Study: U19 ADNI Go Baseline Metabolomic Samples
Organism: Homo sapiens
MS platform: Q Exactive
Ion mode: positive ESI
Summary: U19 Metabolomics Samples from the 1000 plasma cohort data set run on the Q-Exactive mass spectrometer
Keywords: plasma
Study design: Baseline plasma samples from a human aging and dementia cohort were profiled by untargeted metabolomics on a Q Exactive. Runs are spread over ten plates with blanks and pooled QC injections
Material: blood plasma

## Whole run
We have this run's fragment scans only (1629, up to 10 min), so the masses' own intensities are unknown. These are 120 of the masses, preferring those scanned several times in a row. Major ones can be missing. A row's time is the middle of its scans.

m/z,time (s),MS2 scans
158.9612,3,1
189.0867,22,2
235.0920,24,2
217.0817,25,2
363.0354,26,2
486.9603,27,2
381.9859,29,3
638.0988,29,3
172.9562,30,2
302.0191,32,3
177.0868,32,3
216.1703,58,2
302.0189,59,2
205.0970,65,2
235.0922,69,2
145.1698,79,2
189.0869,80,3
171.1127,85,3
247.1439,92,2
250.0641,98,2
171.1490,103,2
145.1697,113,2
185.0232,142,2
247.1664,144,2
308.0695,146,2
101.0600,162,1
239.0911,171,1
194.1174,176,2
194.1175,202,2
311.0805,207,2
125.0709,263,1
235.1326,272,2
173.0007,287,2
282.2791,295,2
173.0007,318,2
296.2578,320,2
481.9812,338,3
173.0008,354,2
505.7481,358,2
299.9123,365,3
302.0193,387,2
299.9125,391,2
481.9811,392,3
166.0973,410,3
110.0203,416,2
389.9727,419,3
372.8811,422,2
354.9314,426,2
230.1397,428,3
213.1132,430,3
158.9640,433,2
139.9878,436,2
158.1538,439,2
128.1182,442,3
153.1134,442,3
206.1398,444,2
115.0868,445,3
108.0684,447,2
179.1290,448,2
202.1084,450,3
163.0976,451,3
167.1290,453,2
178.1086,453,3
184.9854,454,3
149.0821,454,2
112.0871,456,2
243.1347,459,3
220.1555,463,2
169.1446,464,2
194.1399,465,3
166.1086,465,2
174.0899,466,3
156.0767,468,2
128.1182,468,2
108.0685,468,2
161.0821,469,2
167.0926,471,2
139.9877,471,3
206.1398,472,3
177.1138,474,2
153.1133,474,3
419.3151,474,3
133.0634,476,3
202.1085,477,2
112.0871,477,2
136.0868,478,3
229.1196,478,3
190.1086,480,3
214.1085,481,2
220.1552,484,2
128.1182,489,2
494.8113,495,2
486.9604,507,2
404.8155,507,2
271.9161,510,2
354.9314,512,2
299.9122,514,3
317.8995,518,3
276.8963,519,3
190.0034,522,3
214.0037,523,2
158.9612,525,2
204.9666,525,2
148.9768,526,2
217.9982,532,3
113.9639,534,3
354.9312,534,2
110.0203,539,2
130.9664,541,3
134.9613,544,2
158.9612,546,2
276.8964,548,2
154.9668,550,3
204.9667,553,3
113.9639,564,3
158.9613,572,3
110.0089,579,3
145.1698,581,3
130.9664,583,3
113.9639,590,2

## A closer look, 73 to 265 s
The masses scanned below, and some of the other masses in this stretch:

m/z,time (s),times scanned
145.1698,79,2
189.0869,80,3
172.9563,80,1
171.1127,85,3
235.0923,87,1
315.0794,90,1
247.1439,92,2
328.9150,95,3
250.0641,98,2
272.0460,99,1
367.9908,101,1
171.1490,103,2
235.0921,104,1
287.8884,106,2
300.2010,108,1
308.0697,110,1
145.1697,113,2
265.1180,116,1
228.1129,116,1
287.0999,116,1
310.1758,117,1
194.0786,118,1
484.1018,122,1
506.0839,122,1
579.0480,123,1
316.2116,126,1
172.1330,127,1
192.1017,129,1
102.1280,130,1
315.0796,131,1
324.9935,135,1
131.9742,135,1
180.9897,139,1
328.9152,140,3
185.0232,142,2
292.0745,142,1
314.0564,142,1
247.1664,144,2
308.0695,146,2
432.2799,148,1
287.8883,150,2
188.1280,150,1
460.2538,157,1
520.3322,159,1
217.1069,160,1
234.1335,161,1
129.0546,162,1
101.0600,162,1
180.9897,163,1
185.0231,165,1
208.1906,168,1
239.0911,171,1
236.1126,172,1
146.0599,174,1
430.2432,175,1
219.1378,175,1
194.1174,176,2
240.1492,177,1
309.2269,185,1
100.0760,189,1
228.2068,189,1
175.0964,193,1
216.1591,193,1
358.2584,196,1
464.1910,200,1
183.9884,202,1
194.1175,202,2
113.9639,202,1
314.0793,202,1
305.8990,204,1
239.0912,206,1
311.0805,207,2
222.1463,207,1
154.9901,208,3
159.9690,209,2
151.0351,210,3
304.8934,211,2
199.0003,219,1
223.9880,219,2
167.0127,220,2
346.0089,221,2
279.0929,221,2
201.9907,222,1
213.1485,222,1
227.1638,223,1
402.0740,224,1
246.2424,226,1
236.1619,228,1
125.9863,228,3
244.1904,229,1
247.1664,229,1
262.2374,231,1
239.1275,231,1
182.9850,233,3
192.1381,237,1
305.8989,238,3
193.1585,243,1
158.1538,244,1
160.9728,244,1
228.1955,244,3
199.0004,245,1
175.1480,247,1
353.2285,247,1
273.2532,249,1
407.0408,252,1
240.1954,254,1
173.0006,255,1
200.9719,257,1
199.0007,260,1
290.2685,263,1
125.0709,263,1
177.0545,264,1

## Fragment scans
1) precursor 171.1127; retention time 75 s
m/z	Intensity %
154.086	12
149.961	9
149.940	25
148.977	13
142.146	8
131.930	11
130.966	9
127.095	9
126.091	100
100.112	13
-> Fragment formulas: 154.086 C8H12NO2+, 126.091 C7H12NO+, 100.112 C6H14N+. Tentatively Levetiracetam, CCC(C(N)=O)N1CCCC1=O (C8H14N2O2, [M+H]+).
Candidates for C8H14N2O2 [M+H]+, with the chance of each: Levetiracetam, CCC(C(N)=O)N1CCCC1=O: 0.57; N-(1-amino-1-oxopropan-2-yl)-3-methylbut-2-enamide, CC(C)=CC(=O)NC(C)C(N)=O: 0.08; N-(1-amino-1-oxopropan-2-yl)cyclobutanecarboxamide, CC(NC(=O)C1CCC1)C(N)=O: 0.03; other: 0.32

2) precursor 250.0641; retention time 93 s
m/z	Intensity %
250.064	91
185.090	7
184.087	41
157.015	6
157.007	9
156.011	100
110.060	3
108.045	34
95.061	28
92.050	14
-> Putatively Sulfapyridine (C11H11N3O2S, [M+H]+): c1ccc(NS(=O)(=O)c2ccc(N)cc2)nc1. Belongs to Benzenoids / Benzene and substituted derivatives.

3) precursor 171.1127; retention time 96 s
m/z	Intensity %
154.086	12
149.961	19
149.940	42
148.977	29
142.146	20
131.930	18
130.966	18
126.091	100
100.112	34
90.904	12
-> Tentatively Levetiracetam, CCC(C(N)=O)N1CCCC1=O (C8H14N2O2, [M+H]+).

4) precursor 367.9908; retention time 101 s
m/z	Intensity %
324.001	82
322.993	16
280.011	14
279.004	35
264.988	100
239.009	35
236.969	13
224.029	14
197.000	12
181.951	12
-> Reads as metal adduct ion.

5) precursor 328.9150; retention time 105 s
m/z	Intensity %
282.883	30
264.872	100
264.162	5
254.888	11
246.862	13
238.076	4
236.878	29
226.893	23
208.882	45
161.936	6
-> Reads as inorganic or metal-containing ion.

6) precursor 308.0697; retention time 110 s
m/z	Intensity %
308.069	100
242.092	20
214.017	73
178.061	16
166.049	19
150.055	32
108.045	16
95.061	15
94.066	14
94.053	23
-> Assigned product ions: 242.092 C13H12N3O2+, 214.017 C8H8NO4S+, 150.055 C8H8NO2+. Ion C13H14N3O4S+, likely [M+H]+ of C13H13N3O4S; structure open. Class: Benzene and substituted derivatives.
Candidates for C13H13N3O4S [M+H]+, with the chance of each: O=C(CO)Nc1ccc(S(=O)(=O)Nc2ccccn2)cc1 (in silico): 0.22; other: 0.78

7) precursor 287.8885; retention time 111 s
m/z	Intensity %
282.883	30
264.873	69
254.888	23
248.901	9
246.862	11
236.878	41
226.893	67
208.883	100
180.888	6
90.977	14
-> Reads as inorganic or metal-containing ion.

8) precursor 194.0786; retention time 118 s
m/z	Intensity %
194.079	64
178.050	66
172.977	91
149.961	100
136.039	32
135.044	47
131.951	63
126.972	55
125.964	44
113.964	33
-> Fragments with one fitting formula: 136.039 C7H6NO2+.

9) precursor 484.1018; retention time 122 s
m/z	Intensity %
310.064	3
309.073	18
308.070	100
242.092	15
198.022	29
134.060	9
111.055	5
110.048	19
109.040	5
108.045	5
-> Fragment formulas: 308.070 C13H14N3O4S+, 242.092 C13H12N3O2+, 198.022 C8H8NO3S+. Ion C19H22N3O10S+, likely [M+H]+ of C19H21N3O10S; structure open. Class: Organooxygen compounds.

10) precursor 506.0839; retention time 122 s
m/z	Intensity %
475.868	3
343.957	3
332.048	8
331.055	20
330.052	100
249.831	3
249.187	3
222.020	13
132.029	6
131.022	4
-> Comes out with scan 9, and together they fit one molecule, C19H21N3O10S, as [M+H]+ there and [M+Na]+ here. So this ion is probably C19H21N3NaO10S+.

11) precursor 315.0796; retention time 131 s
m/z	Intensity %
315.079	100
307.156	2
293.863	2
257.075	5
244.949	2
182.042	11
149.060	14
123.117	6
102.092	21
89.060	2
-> Best structure, with high confidence: EDTA, O=C(O)CN(CCN(CC(=O)O)CC(=O)O)CC(=O)O (C10H16N2O8, [M+Na]+).
Candidates for C10H16N2O8 [M+Na]+, with the chance of each: EDTA, O=C(O)CN(CCN(CC(=O)O)CC(=O)O)CC(=O)O: 0.93; other: 0.07

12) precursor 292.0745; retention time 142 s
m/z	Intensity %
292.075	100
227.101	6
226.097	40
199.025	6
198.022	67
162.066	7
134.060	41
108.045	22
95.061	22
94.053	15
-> Likely CC(=O)Nc1ccc(S(=O)(=O)Nc2ccccn2)cc1 (C13H13N3O3S, [M+H]+). Class: Benzene and substituted derivatives.
Candidates for C13H13N3O3S [M+H]+, with the chance of each: CC(=O)Nc1ccc(S(=O)(=O)Nc2ccccn2)cc1: 0.82; other: 0.18

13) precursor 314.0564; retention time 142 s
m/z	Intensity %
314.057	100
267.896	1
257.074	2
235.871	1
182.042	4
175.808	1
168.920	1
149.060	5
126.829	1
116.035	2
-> Elutes with scan 12, and together they fit one molecule, C13H13N3O3S, as [M+H]+ there and [M+Na]+ here. That would make the ion C13H13N3NaO3S+.

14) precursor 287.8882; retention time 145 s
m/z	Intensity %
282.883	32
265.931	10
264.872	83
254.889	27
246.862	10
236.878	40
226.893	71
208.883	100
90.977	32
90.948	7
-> Reads as inorganic or metal-containing ion.

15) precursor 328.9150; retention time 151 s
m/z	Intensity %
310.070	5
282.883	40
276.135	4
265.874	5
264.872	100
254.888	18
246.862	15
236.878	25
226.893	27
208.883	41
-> Reads as inorganic or metal-containing ion.

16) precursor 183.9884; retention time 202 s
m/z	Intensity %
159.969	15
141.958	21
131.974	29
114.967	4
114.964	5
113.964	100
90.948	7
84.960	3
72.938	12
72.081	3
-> Reads as inorganic or metal-containing ion.

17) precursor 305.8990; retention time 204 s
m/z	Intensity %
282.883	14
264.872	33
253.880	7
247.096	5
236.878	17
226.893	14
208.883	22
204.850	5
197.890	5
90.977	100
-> Reads as inorganic or metal-containing ion.

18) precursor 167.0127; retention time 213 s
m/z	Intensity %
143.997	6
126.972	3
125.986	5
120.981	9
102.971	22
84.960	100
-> Reads as inorganic or metal-containing ion.

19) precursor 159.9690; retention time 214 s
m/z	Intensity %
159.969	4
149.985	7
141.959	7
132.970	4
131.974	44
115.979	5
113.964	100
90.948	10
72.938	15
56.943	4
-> Reads as inorganic or metal-containing ion.

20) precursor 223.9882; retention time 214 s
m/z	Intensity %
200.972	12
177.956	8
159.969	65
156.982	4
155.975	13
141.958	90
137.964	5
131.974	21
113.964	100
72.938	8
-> Reads as inorganic or metal-containing ion.

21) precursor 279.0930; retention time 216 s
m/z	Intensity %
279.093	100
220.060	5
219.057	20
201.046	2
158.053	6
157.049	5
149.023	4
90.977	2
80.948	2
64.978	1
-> Ion formula probably C18H16OP+. This scan alone may not settle the call.

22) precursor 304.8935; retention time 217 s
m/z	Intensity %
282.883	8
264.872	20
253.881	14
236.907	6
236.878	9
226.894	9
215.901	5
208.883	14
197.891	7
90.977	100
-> Reads as inorganic or metal-containing ion.

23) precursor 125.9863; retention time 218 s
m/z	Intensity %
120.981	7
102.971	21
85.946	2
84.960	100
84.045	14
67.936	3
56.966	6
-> Reads as calcium adduct ion (CaC3H4NO2+).

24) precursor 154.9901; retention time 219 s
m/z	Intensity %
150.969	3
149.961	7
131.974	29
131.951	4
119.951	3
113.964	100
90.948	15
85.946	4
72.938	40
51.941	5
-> Reads as inorganic or metal-containing ion.

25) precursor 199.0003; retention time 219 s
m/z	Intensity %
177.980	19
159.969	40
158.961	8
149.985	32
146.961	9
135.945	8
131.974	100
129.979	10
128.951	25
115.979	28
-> Reads as inorganic or metal-containing ion.

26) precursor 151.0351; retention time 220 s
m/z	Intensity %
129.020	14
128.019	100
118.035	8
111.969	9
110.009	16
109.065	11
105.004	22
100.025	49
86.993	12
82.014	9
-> Reads as magnesium adduct ion (MgC5H7N2O2+).

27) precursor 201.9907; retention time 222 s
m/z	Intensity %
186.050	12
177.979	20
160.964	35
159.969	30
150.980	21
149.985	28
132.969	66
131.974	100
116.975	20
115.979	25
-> Reads as inorganic or metal-containing ion.

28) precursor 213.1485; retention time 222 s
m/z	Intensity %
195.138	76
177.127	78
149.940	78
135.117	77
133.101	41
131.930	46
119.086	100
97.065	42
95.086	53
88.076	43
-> Fragments: 195.138 C12H19O2+, 177.127 C12H17O+, 135.117 C10H15+, 119.086 C9H11+. Ion C12H21O3+, likely [M+H]+ of C12H20O3; structure open.

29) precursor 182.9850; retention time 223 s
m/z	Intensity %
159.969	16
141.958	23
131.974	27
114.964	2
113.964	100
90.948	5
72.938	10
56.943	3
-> Reads as inorganic or metal-containing ion.

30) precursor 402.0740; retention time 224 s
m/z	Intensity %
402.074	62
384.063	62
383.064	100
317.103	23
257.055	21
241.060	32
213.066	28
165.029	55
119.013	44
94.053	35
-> Reads as metal adduct ion.

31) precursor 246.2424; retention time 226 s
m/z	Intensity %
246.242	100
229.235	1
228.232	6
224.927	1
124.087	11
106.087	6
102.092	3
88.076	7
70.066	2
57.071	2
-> Peaks explained: 228.232 C14H30NO+, 57.071 C4H9+. Ion formula C14H32NO2+; adduct and structure open. Class: Fatty Acyls.

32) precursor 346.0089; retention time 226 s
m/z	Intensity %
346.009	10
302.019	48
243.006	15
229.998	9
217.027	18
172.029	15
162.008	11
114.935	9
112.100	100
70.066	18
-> Reads as iron adduct ion (FeC10H14N2O8+). This scan alone may not settle the call.

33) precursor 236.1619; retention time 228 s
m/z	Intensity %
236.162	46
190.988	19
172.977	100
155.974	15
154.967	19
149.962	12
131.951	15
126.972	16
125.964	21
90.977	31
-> Ion formula C12H23NNaO2+; adduct and structure open. This ion alone may not settle the call. Much of the strong signal is not assigned to this ion.

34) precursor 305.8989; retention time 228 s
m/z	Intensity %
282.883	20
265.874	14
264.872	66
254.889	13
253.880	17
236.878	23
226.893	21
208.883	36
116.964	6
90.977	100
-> Reads as inorganic or metal-containing ion.

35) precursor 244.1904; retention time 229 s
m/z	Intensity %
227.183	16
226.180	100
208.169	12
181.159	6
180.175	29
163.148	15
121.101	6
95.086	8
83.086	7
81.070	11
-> Peaks explained: 226.180 C13H24NO2+, 180.175 C12H22N+, 163.148 C12H19+. Ion C13H26NO3+, likely [M+H]+ of C13H25NO3; structure open. Class: Fatty Acyls.
Candidates for C13H25NO3 [M+H]+, with the chance of each: 13-amino-13-oxotridecanoic acid, NC(=O)CCCCCCCCCCCC(=O)O (in silico): 0.21; other: 0.79

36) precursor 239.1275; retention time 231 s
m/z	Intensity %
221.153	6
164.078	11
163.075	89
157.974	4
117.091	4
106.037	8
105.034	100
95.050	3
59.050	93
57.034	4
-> Ion C13H19O4+, likely [M+H]+ of C13H18O4; structure open.
Candidates for C13H18O4 [M+H]+, with the chance of each: 1-(1-hydroxypropan-2-yloxy)propan-2-yl benzoate, CC(CO)OCC(C)OC(=O)c1ccccc1: 0.05; 3-(3-hydroxypropoxy)propyl benzoate, O=C(OCCCOCCCO)c1ccccc1: 0.04; 1-(2-hydroxypropoxy)propan-2-yl benzoate, CC(O)COCC(C)OC(=O)c1ccccc1: 0.03; other: 0.88

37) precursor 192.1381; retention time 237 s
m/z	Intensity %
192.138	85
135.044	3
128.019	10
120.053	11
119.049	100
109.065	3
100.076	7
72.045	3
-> Assigned product ions: 119.049 C8H7O+, 100.076 C5H10NO+. Ion formula C12H18NO+; adduct and structure open.

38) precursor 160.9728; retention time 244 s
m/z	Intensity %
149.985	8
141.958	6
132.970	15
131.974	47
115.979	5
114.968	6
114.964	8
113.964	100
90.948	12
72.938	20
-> Reads as inorganic or metal-containing ion.

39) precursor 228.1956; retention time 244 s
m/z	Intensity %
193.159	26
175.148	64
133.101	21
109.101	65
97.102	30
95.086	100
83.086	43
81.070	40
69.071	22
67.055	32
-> Ion formula C13H26NO2+; adduct and structure open. Class: Fatty Acyls.

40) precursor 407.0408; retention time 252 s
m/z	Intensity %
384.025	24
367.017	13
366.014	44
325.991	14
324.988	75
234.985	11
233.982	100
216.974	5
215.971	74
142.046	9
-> Reads as inorganic or metal-containing ion.

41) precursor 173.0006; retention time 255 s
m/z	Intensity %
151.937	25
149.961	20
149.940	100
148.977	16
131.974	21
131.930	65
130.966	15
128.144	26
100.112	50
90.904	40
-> Reads as inorganic or metal-containing ion.

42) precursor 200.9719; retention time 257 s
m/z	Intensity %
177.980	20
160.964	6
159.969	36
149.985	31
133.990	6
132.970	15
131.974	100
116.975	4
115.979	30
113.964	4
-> Reads as inorganic or metal-containing ion.

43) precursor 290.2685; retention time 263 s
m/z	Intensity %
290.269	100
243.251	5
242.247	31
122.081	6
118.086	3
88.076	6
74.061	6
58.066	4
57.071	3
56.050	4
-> Assigned ions: 242.247 C15H32NO+, 122.081 C4H12NO3+, 88.076 C4H10NO+, 74.061 C3H8NO+, 58.066 C3H8N+, 56.050 C3H6N+. Ion C16H36NO3+, likely [M+H]+ of C16H35NO3; structure open. Class: Organonitrogen compounds.
Candidates for C16H35NO3 [M+H]+, with the chance of each: N,N-bis(2-hydroxyethyl)dodecan-1-amine oxide, CCCCCCCCCCCC[N+]([O-])(CCO)CCO: 0.49; other: 0.51

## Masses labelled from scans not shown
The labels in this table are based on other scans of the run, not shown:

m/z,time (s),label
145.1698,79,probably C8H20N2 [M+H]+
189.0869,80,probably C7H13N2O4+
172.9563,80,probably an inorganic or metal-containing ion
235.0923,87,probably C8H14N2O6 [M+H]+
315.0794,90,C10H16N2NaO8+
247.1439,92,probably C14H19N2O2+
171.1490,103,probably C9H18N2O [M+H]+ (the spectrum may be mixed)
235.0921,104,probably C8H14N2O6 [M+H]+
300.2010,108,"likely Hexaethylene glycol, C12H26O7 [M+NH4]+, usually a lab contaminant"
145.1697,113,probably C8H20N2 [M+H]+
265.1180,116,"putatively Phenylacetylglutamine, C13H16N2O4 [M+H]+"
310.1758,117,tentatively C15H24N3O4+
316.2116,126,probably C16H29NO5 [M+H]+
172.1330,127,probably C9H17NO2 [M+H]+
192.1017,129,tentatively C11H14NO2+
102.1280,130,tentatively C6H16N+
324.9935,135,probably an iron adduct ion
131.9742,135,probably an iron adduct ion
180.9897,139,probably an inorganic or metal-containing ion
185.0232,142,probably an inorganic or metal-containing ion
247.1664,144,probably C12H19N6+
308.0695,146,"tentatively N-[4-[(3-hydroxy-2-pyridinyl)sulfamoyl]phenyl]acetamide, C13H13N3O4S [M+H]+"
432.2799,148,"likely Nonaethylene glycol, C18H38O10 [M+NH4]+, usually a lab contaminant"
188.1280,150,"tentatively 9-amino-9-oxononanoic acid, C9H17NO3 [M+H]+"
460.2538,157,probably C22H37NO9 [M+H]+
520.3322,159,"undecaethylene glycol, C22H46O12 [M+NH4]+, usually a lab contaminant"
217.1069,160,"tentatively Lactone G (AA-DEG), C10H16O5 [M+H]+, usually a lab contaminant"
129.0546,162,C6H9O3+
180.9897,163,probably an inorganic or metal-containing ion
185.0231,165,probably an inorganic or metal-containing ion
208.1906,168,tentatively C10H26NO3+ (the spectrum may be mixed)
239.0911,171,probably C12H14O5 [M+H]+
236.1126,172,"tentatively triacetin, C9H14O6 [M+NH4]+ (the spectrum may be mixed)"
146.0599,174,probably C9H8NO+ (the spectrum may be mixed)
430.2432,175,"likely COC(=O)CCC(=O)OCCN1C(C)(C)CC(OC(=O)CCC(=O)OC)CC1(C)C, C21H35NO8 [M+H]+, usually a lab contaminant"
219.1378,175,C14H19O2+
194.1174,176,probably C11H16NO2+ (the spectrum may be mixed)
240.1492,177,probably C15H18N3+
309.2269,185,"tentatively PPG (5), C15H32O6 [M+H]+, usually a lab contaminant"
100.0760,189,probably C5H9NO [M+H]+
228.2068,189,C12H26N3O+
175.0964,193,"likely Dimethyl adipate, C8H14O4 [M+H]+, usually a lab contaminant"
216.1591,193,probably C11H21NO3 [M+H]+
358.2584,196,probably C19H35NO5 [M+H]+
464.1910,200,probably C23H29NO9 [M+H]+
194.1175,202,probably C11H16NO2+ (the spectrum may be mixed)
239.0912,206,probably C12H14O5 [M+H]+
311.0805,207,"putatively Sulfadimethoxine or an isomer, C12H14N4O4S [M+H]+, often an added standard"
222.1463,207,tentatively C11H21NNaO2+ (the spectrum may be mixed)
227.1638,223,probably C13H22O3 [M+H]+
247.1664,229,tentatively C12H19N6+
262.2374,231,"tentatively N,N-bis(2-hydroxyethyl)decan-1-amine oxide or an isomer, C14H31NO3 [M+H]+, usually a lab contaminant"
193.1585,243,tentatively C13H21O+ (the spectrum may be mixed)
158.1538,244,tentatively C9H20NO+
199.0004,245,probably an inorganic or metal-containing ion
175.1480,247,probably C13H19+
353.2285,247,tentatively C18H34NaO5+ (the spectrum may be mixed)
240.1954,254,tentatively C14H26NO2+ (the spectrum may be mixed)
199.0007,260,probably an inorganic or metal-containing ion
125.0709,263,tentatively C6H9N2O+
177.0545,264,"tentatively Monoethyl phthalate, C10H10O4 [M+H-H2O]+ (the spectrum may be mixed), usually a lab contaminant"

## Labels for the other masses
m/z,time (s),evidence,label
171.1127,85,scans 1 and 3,"tentatively Levetiracetam, C8H14N2O2 [M+H]+"
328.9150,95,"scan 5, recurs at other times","probably an inorganic or metal-containing ion (perhaps background, or a peak's tail)"
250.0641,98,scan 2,"putatively Sulfapyridine, C11H11N3O2S [M+H]+, often an added standard"
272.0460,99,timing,"probably [M+Na]+ of the molecule that gives 250.0641 (putatively Sulfapyridine), often an added standard"
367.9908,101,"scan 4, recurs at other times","probably a metal adduct ion (perhaps background, or a peak's tail)"
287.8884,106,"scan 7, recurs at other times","probably an inorganic or metal-containing ion (perhaps background, or a peak's tail)"
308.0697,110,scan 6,probably C13H13N3O4S [M+H]+
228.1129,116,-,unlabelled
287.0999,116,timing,probably [M+Na]+ of the molecule that gives 265.1180 (putatively Phenylacetylglutamine)
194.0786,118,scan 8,unlabelled
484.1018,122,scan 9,probably C19H21N3O10S [M+H]+
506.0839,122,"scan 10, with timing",probably [M+Na]+ of the molecule that gives 484.1018 (C19H21N3O10S)
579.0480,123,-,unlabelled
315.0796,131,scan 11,"EDTA, C10H16N2O8 [M+Na]+, usually a lab contaminant"
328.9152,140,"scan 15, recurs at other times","probably an inorganic or metal-containing ion (perhaps background, or a peak's tail)"
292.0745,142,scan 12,"likely CC(=O)Nc1ccc(S(=O)(=O)Nc2ccccn2)cc1, C13H13N3O3S [M+H]+"
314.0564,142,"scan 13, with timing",probably [M+Na]+ of the molecule that gives 292.0745 (likely CC(=O)Nc1ccc(S(=O)(=O)Nc2ccccn2)cc1)
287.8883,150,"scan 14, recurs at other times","probably an inorganic or metal-containing ion (perhaps background, or a peak's tail)"
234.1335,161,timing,"probably [M+NH4]+ of the molecule that gives 217.1069 (tentatively Lactone G (AA-DEG)), usually a lab contaminant"
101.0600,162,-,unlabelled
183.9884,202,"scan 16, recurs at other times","probably an inorganic or metal-containing ion (perhaps background, or a peak's tail)"
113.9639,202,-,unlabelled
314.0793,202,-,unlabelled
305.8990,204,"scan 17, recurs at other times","probably an inorganic or metal-containing ion (perhaps background, or a peak's tail)"
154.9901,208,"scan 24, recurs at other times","probably an inorganic or metal-containing ion (perhaps background, or a peak's tail)"
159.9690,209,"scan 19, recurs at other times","probably an inorganic or metal-containing ion (perhaps background, or a peak's tail)"
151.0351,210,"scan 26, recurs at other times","probably a magnesium adduct ion (perhaps background, or a peak's tail)"
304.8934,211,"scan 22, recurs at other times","probably an inorganic or metal-containing ion (perhaps background, or a peak's tail)"
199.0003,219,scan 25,probably an inorganic or metal-containing ion
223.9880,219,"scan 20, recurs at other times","probably an inorganic or metal-containing ion (perhaps background, or a peak's tail)"
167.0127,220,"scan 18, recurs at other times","probably an inorganic or metal-containing ion (perhaps background, or a peak's tail)"
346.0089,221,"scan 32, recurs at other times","probably an iron adduct ion (perhaps background, or a peak's tail)"
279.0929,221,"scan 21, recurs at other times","tentatively C18H16OP+ (perhaps background, or a peak's tail)"
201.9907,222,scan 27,probably an inorganic or metal-containing ion
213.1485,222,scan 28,probably C12H20O3 [M+H]+
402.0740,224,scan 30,probably a metal adduct ion
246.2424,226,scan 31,C14H32NO2+
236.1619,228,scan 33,probably C12H23NNaO2+ (the spectrum may be mixed)
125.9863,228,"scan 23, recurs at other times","probably a calcium adduct ion (perhaps background, or a peak's tail)"
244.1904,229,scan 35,probably C13H25NO3 [M+H]+
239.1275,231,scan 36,probably C13H18O4 [M+H]+
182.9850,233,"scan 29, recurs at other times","probably an inorganic or metal-containing ion (perhaps background, or a peak's tail)"
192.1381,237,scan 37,C12H18NO+
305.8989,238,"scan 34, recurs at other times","probably an inorganic or metal-containing ion (perhaps background, or a peak's tail)"
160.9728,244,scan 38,probably an inorganic or metal-containing ion
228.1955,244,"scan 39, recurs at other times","C13H26NO2+ (perhaps background, or a peak's tail)"
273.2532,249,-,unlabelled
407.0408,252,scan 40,probably an inorganic or metal-containing ion
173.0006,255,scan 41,probably an inorganic or metal-containing ion
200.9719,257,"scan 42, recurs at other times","probably an inorganic or metal-containing ion (perhaps background, or a peak's tail)"
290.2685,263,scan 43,probably C16H35NO3 [M+H]+

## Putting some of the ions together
- At 98 s, 2 masses probably come from one molecule, putatively Sulfapyridine (C11H11N3O2S), often an added standard: 250.0641 [M+H]+ and 272.0460 [M+Na]+.
- At 116 s, 2 masses probably come from one molecule, putatively Phenylacetylglutamine (C13H16N2O4): 265.1180 [M+H]+ and 287.0999 [M+Na]+.
- At 122 s, 2 masses probably come from one molecule, C19H21N3O10S: 484.1018 [M+H]+ and 506.0839 [M+Na]+.
- At 142 s, 2 masses probably come from one molecule, likely CC(=O)Nc1ccc(S(=O)(=O)Nc2ccccn2)cc1 (C13H13N3O3S): 292.0745 [M+H]+ and 314.0564 [M+Na]+.
- At 160 s, 2 masses probably come from one molecule, tentatively Lactone G (AA-DEG) (C10H16O5), usually a lab contaminant: 217.1069 [M+H]+ and 234.1335 [M+NH4]+.